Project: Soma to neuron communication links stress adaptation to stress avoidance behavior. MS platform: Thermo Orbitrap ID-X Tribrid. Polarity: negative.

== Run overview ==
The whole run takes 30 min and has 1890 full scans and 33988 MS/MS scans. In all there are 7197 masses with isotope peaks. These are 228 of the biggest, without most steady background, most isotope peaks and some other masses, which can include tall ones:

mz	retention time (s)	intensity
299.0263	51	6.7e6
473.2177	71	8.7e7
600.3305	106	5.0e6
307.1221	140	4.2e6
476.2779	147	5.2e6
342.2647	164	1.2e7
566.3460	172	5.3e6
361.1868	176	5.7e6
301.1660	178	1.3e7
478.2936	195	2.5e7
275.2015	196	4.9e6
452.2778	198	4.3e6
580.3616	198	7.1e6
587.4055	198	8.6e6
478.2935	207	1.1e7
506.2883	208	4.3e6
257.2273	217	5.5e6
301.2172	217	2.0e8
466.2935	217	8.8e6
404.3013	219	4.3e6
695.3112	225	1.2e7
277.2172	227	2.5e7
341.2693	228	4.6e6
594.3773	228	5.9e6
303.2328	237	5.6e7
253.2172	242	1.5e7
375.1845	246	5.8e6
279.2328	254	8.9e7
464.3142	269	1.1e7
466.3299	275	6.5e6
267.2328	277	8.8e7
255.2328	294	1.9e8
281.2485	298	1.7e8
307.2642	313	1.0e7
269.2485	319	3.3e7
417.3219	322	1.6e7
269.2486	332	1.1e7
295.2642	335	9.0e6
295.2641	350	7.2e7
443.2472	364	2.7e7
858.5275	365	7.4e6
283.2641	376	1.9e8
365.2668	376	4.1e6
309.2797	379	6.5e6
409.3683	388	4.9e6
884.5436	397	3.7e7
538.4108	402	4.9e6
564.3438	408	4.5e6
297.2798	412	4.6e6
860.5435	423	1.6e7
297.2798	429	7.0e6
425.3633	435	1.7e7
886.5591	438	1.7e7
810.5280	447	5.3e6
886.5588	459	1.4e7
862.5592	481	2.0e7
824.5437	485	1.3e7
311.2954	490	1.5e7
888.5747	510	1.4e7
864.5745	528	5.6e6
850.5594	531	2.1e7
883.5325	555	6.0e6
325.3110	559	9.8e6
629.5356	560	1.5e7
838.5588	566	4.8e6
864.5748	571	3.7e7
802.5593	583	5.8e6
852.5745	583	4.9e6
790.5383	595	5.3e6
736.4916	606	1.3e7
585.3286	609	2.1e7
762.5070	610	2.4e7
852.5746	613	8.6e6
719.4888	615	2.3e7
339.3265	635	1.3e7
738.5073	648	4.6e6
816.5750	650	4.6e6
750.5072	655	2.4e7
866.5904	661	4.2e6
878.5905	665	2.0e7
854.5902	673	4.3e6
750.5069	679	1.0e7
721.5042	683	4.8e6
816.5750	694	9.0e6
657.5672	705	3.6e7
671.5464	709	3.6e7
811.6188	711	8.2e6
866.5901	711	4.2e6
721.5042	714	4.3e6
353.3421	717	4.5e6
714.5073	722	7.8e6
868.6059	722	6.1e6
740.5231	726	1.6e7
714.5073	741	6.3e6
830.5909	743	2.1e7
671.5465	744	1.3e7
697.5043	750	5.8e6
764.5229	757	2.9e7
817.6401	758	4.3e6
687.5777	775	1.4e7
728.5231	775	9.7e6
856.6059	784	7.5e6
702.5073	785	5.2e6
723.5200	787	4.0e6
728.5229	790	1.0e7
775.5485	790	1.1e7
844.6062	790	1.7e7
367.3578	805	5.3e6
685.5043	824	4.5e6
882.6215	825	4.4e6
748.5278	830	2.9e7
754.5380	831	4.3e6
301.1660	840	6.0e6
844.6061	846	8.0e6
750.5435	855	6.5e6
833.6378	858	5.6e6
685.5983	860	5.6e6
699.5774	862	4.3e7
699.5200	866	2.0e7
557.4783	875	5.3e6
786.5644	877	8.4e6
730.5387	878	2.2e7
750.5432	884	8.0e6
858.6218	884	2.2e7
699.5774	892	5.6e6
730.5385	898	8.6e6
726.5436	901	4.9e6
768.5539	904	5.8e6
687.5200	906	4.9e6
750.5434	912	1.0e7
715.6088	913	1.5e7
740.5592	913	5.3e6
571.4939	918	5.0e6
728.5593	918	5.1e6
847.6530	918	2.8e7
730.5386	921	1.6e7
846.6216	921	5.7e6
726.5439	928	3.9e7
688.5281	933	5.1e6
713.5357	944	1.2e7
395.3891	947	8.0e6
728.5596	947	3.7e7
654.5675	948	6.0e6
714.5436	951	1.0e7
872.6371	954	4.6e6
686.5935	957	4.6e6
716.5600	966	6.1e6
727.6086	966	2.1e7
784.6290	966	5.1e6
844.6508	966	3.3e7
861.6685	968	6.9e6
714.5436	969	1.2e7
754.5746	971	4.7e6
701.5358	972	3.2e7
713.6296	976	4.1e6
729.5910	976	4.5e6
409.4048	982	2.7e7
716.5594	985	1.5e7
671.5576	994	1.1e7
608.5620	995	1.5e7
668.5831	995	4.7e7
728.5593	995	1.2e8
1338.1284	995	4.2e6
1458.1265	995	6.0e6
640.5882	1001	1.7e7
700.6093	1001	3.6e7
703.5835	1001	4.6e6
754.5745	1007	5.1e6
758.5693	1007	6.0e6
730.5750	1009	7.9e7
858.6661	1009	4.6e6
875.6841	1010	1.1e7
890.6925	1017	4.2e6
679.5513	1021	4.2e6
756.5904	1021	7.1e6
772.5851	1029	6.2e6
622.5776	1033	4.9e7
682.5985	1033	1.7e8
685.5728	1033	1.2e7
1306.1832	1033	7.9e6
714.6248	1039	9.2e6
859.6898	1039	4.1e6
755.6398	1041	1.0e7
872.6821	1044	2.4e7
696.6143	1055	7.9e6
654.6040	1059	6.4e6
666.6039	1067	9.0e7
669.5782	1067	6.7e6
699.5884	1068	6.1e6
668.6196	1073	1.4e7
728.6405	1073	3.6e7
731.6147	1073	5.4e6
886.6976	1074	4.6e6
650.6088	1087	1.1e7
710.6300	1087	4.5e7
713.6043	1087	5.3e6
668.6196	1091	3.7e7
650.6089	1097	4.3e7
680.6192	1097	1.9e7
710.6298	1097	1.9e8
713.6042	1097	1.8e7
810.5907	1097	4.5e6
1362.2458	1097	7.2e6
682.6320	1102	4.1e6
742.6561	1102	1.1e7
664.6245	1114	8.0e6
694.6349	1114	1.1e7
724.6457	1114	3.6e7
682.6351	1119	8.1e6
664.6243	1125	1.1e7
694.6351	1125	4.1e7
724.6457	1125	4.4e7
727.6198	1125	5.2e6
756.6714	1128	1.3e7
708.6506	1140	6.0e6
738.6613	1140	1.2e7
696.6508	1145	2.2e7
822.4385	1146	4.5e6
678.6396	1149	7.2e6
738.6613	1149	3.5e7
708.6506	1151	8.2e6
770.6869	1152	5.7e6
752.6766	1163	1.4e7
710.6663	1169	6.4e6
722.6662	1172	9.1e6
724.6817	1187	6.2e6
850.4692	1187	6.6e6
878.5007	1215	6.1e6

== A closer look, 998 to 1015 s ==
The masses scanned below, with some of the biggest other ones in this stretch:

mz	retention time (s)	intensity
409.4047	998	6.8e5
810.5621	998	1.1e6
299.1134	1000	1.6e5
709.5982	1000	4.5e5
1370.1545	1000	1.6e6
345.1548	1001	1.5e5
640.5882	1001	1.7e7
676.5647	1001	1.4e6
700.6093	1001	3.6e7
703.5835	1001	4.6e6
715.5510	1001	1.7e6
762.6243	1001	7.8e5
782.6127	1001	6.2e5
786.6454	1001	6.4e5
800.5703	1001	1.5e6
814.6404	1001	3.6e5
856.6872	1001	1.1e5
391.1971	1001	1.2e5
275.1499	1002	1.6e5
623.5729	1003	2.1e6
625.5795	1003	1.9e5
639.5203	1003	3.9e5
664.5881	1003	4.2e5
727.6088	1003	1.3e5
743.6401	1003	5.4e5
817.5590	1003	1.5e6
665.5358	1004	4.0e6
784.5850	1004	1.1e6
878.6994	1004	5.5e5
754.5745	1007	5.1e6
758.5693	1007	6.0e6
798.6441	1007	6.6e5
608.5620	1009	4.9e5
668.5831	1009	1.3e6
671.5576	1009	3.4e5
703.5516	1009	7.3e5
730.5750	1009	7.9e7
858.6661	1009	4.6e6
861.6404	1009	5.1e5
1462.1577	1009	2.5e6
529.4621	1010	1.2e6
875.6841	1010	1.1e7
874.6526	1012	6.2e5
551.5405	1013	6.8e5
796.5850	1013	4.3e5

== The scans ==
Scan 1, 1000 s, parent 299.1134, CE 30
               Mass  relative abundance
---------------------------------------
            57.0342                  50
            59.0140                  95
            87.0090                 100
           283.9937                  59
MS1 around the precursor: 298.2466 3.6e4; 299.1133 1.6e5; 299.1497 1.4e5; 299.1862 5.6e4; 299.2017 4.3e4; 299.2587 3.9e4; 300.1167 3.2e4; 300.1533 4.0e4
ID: Composition C14H19O7-; not identified further.
Annotated peaks:
  57.0342: C3H5O-
  59.0140: C2H3O2-
  87.0090: C3H3O3-

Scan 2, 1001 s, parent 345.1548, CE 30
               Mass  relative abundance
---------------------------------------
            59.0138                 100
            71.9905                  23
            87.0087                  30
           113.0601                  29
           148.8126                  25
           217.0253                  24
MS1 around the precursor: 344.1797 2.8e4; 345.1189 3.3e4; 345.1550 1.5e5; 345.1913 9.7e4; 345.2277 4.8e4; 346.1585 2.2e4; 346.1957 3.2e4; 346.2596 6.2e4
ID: Composition C16H25O8-; not identified further.
Annotated peaks:
  59.0138: C2H3O2-
  87.0087: C3H3O3-
  113.0601: C6H9O2-

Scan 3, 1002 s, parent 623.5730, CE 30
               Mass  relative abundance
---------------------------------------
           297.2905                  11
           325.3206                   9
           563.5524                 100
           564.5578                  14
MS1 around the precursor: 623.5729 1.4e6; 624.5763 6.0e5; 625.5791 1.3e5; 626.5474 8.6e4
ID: C38H75N2O4-; most likely C36H72N2O2 as [M+CH3COO]-. No structure assigned.
Annotated peaks:
  297.2905: C18H37N2O-
  563.5524: C36H71N2O2-
Possible structures for C36H72N2O2 [M+CH3COO]- (probability):
  N-[2-(hexadecanoylamino)ethyl]octadecanamide, CCCCCCCCCCCCCCCCCC(=O)NCCNC(=O)CCCCCCCCCCCCCCC, p=12%
  other, p=88%

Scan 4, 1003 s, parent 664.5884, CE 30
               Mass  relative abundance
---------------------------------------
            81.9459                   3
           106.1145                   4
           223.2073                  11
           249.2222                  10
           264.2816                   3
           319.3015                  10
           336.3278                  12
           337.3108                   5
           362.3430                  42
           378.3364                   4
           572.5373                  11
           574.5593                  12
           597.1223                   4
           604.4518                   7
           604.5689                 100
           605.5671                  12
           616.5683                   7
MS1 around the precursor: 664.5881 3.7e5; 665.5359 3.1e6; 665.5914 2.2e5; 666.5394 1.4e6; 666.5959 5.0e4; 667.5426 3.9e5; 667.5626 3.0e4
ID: C41H78NO5-; most likely C39H75NO3 as [M+CH3COO]-. No structure assigned. Class: Sphingolipids.
Annotated peaks:
  223.2073: C15H27O-
  249.2222: C17H29O-
  319.3015: C22H39O-
  336.3278: C22H42NO-
  337.3108: C22H41O2-
  362.3430: C24H44NO-
  604.5689: C39H74NO3-
  616.5683: C40H74NO3-

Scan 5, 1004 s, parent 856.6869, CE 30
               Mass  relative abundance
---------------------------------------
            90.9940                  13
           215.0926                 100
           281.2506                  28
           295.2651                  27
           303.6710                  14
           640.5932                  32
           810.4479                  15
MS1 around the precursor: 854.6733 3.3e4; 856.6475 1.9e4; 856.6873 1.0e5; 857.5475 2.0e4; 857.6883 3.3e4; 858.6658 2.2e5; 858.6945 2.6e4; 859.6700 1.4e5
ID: Probably HexCer 43:1;O4, C49H95NO10, as [M-H]-.
Annotated peaks:
  215.0926: C10H15O5-
  295.2651: C19H35O2-

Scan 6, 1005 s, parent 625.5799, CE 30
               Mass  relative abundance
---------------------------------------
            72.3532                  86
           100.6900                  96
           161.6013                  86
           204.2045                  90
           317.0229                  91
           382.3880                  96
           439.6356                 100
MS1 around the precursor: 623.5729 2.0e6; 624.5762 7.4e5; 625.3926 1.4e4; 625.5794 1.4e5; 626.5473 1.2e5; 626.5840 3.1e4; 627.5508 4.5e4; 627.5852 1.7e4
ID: Tentative composition C38H75N2O4-. The selected precursor is its M+2 isotope peak.

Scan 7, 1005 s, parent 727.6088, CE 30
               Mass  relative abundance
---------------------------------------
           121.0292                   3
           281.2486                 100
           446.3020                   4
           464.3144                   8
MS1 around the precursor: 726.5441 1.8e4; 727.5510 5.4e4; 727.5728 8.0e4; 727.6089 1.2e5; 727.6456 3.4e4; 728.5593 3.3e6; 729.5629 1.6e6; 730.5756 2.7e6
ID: Tentative composition C43H83O8-. Another ion of the same compound would help confirm this. The spectrum may be mixed.
Annotated peaks:
  281.2486: C18H33O2-

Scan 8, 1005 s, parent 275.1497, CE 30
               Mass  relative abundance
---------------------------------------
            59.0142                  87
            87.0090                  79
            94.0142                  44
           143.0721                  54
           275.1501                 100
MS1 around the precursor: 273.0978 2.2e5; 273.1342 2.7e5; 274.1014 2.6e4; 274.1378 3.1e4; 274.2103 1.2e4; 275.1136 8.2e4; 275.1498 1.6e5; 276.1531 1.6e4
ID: Composition C13H23O6-; not identified further.
Annotated peaks:
  59.0142: C2H3O2-
  87.0090: C3H3O3-
  143.0721: C7H11O3-
  275.1501: C13H23O6- (precursor)

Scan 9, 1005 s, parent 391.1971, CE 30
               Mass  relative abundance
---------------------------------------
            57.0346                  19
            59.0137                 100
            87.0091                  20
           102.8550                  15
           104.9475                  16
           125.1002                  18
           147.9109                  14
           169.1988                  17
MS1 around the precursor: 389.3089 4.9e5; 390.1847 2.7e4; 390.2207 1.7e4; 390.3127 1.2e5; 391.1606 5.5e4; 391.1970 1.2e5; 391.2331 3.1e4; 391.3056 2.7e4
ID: Tentative composition C18H31O9-. This scan alone may not settle the call.
Annotated peaks:
  57.0346: C3H5O-
  59.0137: C2H3O2-
  87.0091: C3H3O3-

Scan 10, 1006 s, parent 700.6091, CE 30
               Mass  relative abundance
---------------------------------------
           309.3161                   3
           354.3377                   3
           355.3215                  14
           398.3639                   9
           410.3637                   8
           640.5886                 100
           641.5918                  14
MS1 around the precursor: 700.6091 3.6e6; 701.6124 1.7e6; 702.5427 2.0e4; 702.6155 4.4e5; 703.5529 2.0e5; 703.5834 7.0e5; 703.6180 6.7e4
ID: Lipid Cer 39:0;O4 (C39H79NO5, [M+CH3COO]-); chains and positions are not fixed.
Annotated peaks:
  355.3215: C22H43O3-
  398.3639: C24H48NO3-
  410.3637: C25H48NO3-
  640.5886: C39H78NO5-

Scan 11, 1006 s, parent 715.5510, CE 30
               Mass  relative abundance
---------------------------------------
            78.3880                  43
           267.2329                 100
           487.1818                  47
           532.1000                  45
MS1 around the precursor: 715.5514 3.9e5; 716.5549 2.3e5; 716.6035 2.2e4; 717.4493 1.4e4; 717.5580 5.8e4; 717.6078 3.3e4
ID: Tentative composition C44H75O7-. This scan alone may not settle the call. Much of the strong signal is not assigned to this ion.

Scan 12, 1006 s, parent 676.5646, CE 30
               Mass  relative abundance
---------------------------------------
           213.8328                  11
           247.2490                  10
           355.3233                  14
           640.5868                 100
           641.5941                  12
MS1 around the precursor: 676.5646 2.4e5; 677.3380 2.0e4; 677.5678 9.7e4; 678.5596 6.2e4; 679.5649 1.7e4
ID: Comes out with scan 10, and together they fit one molecule, C39H79NO5, as [M+CH3COO]- there and [M+Cl]- here. Going by this scan only: Reads as inorganic or metal-containing ion.

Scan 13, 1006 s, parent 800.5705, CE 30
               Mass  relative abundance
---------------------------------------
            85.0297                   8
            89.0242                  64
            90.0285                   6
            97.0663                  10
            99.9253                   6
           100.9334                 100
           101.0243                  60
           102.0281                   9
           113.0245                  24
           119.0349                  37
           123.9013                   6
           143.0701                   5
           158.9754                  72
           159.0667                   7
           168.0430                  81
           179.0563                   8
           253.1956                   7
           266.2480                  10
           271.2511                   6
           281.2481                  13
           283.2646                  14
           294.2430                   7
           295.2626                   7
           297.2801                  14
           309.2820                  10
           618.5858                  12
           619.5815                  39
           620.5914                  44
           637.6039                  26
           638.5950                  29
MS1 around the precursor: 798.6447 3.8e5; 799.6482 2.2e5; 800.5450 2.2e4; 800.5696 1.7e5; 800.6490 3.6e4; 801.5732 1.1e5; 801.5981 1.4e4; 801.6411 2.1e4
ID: No formula scored well. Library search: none.

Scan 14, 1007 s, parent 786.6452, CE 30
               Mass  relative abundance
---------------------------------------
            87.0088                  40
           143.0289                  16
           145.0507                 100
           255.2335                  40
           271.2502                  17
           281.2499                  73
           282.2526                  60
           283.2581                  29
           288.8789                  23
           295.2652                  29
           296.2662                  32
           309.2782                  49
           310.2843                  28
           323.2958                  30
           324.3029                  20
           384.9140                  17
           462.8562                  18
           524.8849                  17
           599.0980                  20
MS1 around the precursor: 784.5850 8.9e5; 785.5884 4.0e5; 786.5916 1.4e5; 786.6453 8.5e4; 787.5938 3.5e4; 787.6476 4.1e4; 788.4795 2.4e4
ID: No formula scored well. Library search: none. The spectrum may be mixed.

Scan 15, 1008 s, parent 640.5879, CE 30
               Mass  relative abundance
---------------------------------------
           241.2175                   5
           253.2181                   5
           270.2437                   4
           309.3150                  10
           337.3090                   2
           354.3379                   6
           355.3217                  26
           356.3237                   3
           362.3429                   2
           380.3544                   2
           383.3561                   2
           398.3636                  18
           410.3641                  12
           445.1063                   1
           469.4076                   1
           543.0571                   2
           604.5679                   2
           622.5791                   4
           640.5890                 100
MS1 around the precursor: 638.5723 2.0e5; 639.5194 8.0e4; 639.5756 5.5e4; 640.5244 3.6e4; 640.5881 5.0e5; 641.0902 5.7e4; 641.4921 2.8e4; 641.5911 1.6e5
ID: Elutes with scan 10, and together they fit one molecule, C39H79NO5, as [M+CH3COO]- there and [M-H]- here. That would make the ion C39H78NO5-.
Annotated peaks:
  241.2175: C15H29O2-
  253.2181: C16H29O2-
  270.2437: C16H32NO2-
  354.3379: C22H44NO2-
  355.3217: C22H43O3-
  380.3544: C24H46NO2-
  398.3636: C24H48NO3-
  410.3641: C25H48NO3-
  604.5679: C39H74NO3-
  622.5791: C39H76NO4-
  640.5890: C39H78NO5- (precursor)

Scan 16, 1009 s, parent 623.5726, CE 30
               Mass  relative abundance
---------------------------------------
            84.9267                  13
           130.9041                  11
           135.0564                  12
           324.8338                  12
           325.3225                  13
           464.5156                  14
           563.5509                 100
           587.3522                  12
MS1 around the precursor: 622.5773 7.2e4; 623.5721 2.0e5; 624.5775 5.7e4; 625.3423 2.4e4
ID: Tentative composition C38H75N2O4-.
Annotated peaks:
  135.0564: C7H7N2O-
  325.3225: C20H41N2O-
  563.5509: C36H71N2O2-

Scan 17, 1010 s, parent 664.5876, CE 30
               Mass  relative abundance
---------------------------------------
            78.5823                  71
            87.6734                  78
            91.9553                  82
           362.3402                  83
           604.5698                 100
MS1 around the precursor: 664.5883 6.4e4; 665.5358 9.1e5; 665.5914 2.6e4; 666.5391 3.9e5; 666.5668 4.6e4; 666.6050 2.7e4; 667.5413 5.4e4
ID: Composition C41H78NO5-; not identified further. Much of the strong signal is not assigned to this ion.

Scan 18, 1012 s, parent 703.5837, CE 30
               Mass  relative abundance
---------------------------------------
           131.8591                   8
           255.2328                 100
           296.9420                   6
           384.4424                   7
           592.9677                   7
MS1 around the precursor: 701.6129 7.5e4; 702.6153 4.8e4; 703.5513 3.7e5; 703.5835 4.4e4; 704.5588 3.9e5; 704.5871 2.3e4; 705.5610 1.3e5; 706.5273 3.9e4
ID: Appears at about the same time as scan 10, and the two masses fit one molecule, C39H79NO5, as [M+CH3COO]- there and [M+NO3]- here. Without that clue: Tentative formulas, best first: C39H79N2O8- 0.13. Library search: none. The spectrum may be mixed.

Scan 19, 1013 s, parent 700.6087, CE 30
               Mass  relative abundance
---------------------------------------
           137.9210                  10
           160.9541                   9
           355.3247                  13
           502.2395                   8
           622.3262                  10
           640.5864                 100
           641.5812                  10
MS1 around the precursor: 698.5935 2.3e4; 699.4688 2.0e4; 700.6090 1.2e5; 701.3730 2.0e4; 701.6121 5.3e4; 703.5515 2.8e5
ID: Tentative composition C41H82NO7-.

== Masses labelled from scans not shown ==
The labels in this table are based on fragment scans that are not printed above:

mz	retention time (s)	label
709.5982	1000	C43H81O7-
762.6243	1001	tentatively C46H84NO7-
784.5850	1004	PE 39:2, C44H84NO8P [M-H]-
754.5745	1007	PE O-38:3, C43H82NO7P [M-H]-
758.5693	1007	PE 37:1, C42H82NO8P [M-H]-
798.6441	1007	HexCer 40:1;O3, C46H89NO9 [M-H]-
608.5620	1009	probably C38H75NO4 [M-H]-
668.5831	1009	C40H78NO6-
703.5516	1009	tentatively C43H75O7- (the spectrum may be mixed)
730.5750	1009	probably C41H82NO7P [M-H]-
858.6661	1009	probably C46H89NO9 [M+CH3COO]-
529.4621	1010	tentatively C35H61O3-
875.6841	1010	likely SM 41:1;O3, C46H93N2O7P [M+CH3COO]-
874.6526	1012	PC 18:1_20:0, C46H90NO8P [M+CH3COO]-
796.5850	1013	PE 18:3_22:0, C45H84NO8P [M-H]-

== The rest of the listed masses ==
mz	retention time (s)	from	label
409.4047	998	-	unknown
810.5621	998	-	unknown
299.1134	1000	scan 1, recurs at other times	C14H19O7- (perhaps background, or a peak's tail)
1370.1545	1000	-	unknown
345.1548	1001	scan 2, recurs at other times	C16H25O8- (perhaps background, or a peak's tail)
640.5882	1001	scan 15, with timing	probably [M-H]- of the molecule that gives 700.6093 (Cer 39:0;O4)
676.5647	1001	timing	probably [M+Cl]- of the molecule that gives 700.6093 (Cer 39:0;O4)
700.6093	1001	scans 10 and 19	Cer 39:0;O4, C39H79NO5 [M+CH3COO]-
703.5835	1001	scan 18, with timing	probably [M+NO3]- of the molecule that gives 700.6093 (Cer 39:0;O4)
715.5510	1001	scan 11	tentatively C44H75O7- (the spectrum may be mixed)
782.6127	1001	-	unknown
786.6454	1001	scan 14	unknown
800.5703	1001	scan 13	unknown
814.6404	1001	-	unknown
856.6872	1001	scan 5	likely HexCer 43:1;O4, C49H95NO10 [M-H]-
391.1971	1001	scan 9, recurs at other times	tentatively C18H31O9- (perhaps background, or a peak's tail)
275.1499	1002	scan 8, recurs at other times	C13H23O6- (perhaps background, or a peak's tail)
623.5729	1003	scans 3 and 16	probably C36H72N2O2 [M+CH3COO]-
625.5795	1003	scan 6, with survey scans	probably an isotope peak of 623.5729
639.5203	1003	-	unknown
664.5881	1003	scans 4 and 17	probably C39H75NO3 [M+CH3COO]-
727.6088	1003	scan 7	tentatively C43H83O8- (the spectrum may be mixed)
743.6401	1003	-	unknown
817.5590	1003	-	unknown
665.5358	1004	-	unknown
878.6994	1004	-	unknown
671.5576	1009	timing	probably [M+NO3]- of the molecule that gives 608.5620 (C38H75NO4)
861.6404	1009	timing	probably [M+NO3]- of the molecule that gives 798.6441 (HexCer 40:1;O3)
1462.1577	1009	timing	probably [2M-H]- of the molecule that gives 730.5750 (C41H82NO7P)
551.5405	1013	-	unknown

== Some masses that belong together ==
- At 1001 s, 4 masses probably come from one molecule, Cer 39:0;O4 (C39H79NO5): 700.6093 [M+CH3COO]-, 640.5882 [M-H]-, 676.5647 [M+Cl]- and 703.5835 [M+NO3]-.
- At 1007 s, 2 masses probably come from one molecule, HexCer 40:1;O3 (C46H89NO9): 798.6441 [M-H]- and 861.6404 [M+NO3]-.
- At 1009 s, 2 masses probably come from one molecule, C41H82NO7P: 730.5750 [M-H]- and 1462.1577 [2M-H]-.
- At 1009 s, 2 masses probably come from one molecule, C38H75NO4: 608.5620 [M-H]- and 671.5576 [M+NO3]-.